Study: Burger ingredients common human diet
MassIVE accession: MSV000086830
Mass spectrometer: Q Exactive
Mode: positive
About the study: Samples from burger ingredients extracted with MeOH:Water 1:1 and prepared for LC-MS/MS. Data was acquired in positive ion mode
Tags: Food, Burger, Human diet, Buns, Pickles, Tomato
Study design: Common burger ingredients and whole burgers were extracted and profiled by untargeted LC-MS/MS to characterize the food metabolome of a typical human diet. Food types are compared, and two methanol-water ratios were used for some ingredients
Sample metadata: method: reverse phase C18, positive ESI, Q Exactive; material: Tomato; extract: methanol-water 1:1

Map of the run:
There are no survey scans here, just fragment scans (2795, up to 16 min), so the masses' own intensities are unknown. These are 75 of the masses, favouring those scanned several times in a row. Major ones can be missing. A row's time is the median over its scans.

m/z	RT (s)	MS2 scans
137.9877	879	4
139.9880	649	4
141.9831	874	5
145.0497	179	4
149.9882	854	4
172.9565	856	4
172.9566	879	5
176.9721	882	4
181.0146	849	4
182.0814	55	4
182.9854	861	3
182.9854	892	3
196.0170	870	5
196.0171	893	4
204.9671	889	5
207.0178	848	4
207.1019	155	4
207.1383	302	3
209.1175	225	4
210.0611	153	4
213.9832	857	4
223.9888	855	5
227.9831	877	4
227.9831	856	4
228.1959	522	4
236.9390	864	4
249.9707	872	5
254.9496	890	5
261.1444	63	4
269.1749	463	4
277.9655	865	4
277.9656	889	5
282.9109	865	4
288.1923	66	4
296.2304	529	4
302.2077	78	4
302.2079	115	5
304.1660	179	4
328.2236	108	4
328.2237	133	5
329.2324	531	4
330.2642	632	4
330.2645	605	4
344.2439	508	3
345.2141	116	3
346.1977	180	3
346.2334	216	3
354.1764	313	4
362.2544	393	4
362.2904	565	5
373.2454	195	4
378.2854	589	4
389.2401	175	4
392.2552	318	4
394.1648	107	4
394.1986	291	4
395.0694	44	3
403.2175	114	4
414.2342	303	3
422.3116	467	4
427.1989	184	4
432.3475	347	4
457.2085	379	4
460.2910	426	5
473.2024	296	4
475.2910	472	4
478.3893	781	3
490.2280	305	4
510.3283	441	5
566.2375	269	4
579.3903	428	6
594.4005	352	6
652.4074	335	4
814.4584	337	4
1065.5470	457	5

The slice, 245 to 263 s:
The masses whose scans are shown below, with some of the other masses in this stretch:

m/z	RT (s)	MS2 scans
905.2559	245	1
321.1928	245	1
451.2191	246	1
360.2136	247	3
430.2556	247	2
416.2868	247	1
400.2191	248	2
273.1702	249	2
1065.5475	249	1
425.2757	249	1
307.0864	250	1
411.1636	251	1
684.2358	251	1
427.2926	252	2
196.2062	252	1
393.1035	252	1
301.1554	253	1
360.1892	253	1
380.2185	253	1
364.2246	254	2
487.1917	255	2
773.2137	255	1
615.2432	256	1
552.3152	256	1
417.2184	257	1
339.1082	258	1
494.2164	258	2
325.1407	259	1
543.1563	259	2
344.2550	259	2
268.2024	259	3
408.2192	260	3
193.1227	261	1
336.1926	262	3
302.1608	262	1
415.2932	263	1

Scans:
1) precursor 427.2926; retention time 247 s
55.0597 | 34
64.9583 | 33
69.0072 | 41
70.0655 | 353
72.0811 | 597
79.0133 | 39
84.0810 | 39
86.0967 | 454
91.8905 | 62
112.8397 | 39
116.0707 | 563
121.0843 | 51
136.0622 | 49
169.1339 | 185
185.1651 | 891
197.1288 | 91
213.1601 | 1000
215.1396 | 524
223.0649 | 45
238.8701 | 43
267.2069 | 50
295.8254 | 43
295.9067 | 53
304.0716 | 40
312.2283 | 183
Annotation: Likely formula C21H38N4O5 ([M+H]+, ion C21H39N4O5+). Estimated probability 0.96.
Ranked candidates for C21H38N4O5 [M+H]+:
CC(C)CC(N)C(=O)NC(C(=O)NC(C(=O)N1CCCC1C(=O)O)C(C)C)C(C)C (in silico) (0.05)
CCC(C)C(N)C(=O)NC(C(=O)NC(C(=O)N1CCCC1C(=O)O)C(C)C)C(C)C (in silico) (0.05)
other (0.90)

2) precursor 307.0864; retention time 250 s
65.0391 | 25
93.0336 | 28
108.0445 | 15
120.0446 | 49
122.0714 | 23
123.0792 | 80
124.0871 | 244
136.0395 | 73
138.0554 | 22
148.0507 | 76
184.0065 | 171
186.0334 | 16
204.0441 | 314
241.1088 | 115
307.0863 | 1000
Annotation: Assigned product ions: 241.1088 C13H13N4O+, 204.0441 C6H10N3O3S+, 184.0065 C7H6NO3S+, 124.0871 C6H10N3+. Likely Cc1cc(C)nc(NS(=O)(=O)c2ccc(NC=O)cc2)n1 (C13H14N4O3S, [M+H]+). Estimated probability 0.73. Likely class: Benzene and substituted derivatives.
Ranked candidates for C13H14N4O3S [M+H]+:
Cc1cc(C)nc(NS(=O)(=O)c2ccc(NC=O)cc2)n1 (0.73)
other (0.27)

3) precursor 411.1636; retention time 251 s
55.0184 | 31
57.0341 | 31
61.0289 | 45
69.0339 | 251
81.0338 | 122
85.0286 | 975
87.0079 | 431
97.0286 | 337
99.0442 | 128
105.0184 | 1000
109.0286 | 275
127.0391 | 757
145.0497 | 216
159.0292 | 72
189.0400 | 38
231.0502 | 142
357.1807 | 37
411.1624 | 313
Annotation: [M+Na]+ of C18H28O9; a weak lead is 12:4+3O fatty acyl hexoside, O=C(O)CC1CCC(=O)C1CC=CCCOC1OC(CO)C(O)C(O)C1O or something close to it. Estimated probability 0.69. Likely class: Fatty Acyls. This ion alone may not settle the call.

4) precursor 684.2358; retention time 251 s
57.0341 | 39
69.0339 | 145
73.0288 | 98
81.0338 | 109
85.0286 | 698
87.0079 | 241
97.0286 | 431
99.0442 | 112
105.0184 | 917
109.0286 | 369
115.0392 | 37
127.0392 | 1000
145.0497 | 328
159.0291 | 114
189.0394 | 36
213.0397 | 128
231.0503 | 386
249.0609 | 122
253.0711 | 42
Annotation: The ion is C27H42NO19+. Estimated probability 0.99.

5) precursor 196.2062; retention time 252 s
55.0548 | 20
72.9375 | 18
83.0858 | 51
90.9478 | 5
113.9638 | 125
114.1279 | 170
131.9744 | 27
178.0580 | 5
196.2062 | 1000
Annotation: Likely N,N-Dicyclohexylmethylamine, CN(C1CCCCC1)C1CCCCC1 (C13H25N, [M+H]+). Estimated probability 0.79. Likely class: Organonitrogen compounds.
Ranked candidates for C13H25N [M+H]+:
N,N-Dicyclohexylmethylamine, CN(C1CCCCC1)C1CCCCC1 (0.79)
N-hept-6-enylcyclohexanamine, C=CCCCCCNC1CCCCC1 (0.10)
other (0.11)

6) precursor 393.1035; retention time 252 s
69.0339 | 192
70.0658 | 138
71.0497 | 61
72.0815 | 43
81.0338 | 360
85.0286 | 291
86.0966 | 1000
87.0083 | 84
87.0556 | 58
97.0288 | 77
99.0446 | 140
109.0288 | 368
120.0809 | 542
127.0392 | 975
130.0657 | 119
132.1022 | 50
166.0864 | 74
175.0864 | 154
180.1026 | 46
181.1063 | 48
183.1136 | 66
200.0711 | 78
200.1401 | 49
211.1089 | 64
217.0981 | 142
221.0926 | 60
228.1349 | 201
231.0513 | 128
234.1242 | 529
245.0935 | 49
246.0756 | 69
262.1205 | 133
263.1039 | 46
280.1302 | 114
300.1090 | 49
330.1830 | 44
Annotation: Precursor loses C6H10O5 to 231.0513. Fragments with one fitting formula: 127.0392 C6H7O3+, 120.0809 C8H10N+, 109.0288 C6H5O2+, 86.0966 C5H12N+, 81.0338 C5H5O+. Formula: undetermined. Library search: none.

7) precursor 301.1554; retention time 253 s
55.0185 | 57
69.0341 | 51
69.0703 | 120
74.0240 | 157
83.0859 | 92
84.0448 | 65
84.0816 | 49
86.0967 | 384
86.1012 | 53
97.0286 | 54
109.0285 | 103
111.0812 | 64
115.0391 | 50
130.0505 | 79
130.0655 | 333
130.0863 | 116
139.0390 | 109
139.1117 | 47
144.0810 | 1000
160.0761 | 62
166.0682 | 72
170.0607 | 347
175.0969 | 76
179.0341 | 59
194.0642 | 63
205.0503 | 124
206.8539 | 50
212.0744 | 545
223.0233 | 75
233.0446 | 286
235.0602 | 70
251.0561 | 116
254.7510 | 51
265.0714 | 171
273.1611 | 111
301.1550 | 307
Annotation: Precursor loses CO to 273.1611. Best ion formula, uncertain: C17H21N2O3+. Estimated probability 0.56.

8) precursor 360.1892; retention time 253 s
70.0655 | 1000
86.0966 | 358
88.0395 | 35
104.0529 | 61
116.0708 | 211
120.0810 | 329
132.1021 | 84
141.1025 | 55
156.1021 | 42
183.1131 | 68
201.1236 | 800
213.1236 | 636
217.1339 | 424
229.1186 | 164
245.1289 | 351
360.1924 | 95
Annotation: Fragments with one fitting formula: 132.1021 C6H14NO2+, 120.0810 C8H10N+, 116.0708 C5H10NO2+, 86.0966 C5H12N+, 70.0655 C4H8N+. Formula: undetermined. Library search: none.

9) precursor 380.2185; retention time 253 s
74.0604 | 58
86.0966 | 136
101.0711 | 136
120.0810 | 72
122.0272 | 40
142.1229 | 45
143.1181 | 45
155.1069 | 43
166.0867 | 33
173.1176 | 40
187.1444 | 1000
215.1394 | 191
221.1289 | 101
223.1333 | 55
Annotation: Assigned product ions: 215.1394 C10H19N2O3+, 187.1444 C9H19N2O2+, 86.0966 C5H12N+. Likely formula C19H29N3O5 ([M+H]+, ion C19H30N3O5+). Estimated probability 0.98. Likely class: Polypeptides.
Ranked candidates for C19H29N3O5 [M+H]+:
Thr-Ile-Phe, CCC(C)C(NC(=O)C(N)C(C)O)C(=O)NC(Cc1ccccc1)C(=O)O (0.44)
Thr-Leu-Phe, CC(C)CC(NC(=O)C(N)C(C)O)C(=O)NC(Cc1ccccc1)C(=O)O (0.07)
other (0.49)

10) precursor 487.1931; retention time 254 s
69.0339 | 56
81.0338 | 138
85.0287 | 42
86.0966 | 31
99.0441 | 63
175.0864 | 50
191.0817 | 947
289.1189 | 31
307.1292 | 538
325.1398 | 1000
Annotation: Assigned product ions: 325.1398 C15H21N2O6+, 307.1292 C15H19N2O5+, 191.0817 C10H11N2O2+, 81.0338 C5H5O+. The ion is C21H31N2O11+. Estimated probability 0.94.

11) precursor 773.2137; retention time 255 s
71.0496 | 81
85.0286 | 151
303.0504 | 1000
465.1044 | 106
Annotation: Fragments: 465.1044 C21H21O12+, 303.0504 C15H11O7+, 85.0286 C4H5O2+, 71.0496 C4H7O+. Likely formula C33H40O21 ([M+H]+, ion C33H41O21+). Estimated probability 1.00. Likely class: Flavonoids.
Ranked candidates for C33H40O21 [M+H]+:
CC1OC(OC2C(Oc3c(-c4ccc(O)c(O)c4)oc4cc(OC5OC(CO)C(O)C(O)C5O)cc(O)c4c3=O)OC(CO)C(O)C2O)C(O)C(O)C1O (0.08)
CC1OC(OCC2OC(Oc3c(-c4ccc(O)cc4)oc4cc(O)c(OC5OC(CO)C(O)C(O)C5O)c(O)c4c3=O)C(O)C(O)C2O)C(O)C(O)C1O (0.04)
CC1OC(OCC2OC(Oc3cc(O)c4c(=O)c(OC5OC(CO)C(O)C(O)C5O)c(-c5ccc(O)c(O)c5)oc4c3)C(O)C(O)C2O)C(O)C(O)C1O (0.03)
other (0.85)

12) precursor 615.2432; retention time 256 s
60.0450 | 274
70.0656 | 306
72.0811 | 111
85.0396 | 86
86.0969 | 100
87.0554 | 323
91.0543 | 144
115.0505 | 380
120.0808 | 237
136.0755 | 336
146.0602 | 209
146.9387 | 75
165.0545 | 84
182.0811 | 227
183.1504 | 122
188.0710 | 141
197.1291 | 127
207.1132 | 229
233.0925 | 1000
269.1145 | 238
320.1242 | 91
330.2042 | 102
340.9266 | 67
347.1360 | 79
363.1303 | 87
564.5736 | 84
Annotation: Fragments with one fitting formula: 120.0808 C8H10N+, 115.0505 C4H7N2O2+, 87.0554 C3H7N2O+, 70.0656 C4H8N+, 60.0450 C2H6NO+. Formula: undetermined. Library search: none.

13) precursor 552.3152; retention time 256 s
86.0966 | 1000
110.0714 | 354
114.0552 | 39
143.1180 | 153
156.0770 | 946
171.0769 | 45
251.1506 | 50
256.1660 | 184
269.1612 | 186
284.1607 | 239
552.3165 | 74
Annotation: The ion is C25H42N7O7+. Estimated probability 0.99. Likely class: Polypeptides.

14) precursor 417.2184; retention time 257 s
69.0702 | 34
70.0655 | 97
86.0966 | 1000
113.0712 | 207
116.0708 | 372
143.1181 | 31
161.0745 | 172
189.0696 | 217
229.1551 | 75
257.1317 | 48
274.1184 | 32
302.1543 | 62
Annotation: Fragments with one fitting formula: 116.0708 C5H10NO2+, 113.0712 C5H9N2O+, 86.0966 C5H12N+, 70.0655 C4H8N+. Formula: undetermined. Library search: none.

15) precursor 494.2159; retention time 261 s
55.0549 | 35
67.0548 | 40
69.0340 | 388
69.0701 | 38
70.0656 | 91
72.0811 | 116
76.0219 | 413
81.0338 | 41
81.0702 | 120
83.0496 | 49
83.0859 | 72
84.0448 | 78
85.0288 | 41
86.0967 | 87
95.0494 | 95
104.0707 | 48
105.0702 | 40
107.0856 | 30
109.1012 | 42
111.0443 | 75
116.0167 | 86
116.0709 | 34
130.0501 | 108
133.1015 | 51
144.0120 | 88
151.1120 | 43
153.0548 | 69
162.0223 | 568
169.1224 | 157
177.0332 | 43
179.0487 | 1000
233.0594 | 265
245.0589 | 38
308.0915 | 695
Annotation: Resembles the [M+H]+ spectrum of a known compound (CCCCCCCCCC(=O)NC(CCC(=O)NC(CS)C(=O)NCC(=O)O)C(=O)O, m/z 462.2268); the precursor differs by +O2. So [M+H]+ of C20H35N3O9S. The link is tentative.

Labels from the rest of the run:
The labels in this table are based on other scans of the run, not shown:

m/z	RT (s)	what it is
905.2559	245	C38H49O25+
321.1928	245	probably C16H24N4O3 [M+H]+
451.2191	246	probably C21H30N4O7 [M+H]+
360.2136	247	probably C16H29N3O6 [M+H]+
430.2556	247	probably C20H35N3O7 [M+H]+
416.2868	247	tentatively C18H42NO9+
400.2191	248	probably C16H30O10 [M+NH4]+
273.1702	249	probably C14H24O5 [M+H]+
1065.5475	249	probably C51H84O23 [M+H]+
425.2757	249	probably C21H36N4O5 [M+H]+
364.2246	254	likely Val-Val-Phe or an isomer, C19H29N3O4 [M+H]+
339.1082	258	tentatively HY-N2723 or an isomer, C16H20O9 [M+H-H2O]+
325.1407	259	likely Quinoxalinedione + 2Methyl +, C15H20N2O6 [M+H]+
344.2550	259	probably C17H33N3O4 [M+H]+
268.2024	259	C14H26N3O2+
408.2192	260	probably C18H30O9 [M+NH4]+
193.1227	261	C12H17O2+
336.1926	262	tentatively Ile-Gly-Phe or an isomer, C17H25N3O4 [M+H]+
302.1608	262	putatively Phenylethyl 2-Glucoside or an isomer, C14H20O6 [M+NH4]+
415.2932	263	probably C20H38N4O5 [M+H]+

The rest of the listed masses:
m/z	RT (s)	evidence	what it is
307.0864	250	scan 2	likely Cc1cc(C)nc(NS(=O)(=O)c2ccc(NC=O)cc2)n1, C13H14N4O3S [M+H]+
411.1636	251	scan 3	tentatively 12:4+3O fatty acyl hexoside or an isomer, C18H28O9 [M+Na]+
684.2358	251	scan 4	C27H42NO19+
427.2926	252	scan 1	probably C21H38N4O5 [M+H]+
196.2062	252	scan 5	likely N,N-Dicyclohexylmethylamine, C13H25N [M+H]+, usually a lab contaminant
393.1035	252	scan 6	unlabelled
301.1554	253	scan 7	tentatively C17H21N2O3+
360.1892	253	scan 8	unlabelled
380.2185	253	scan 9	probably C19H29N3O5 [M+H]+
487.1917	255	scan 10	C21H31N2O11+
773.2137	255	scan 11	probably C33H40O21 [M+H]+
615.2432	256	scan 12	unlabelled
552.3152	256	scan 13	C25H42N7O7+
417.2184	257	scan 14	unlabelled
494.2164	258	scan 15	probably C20H35N3O9S [M+H]+
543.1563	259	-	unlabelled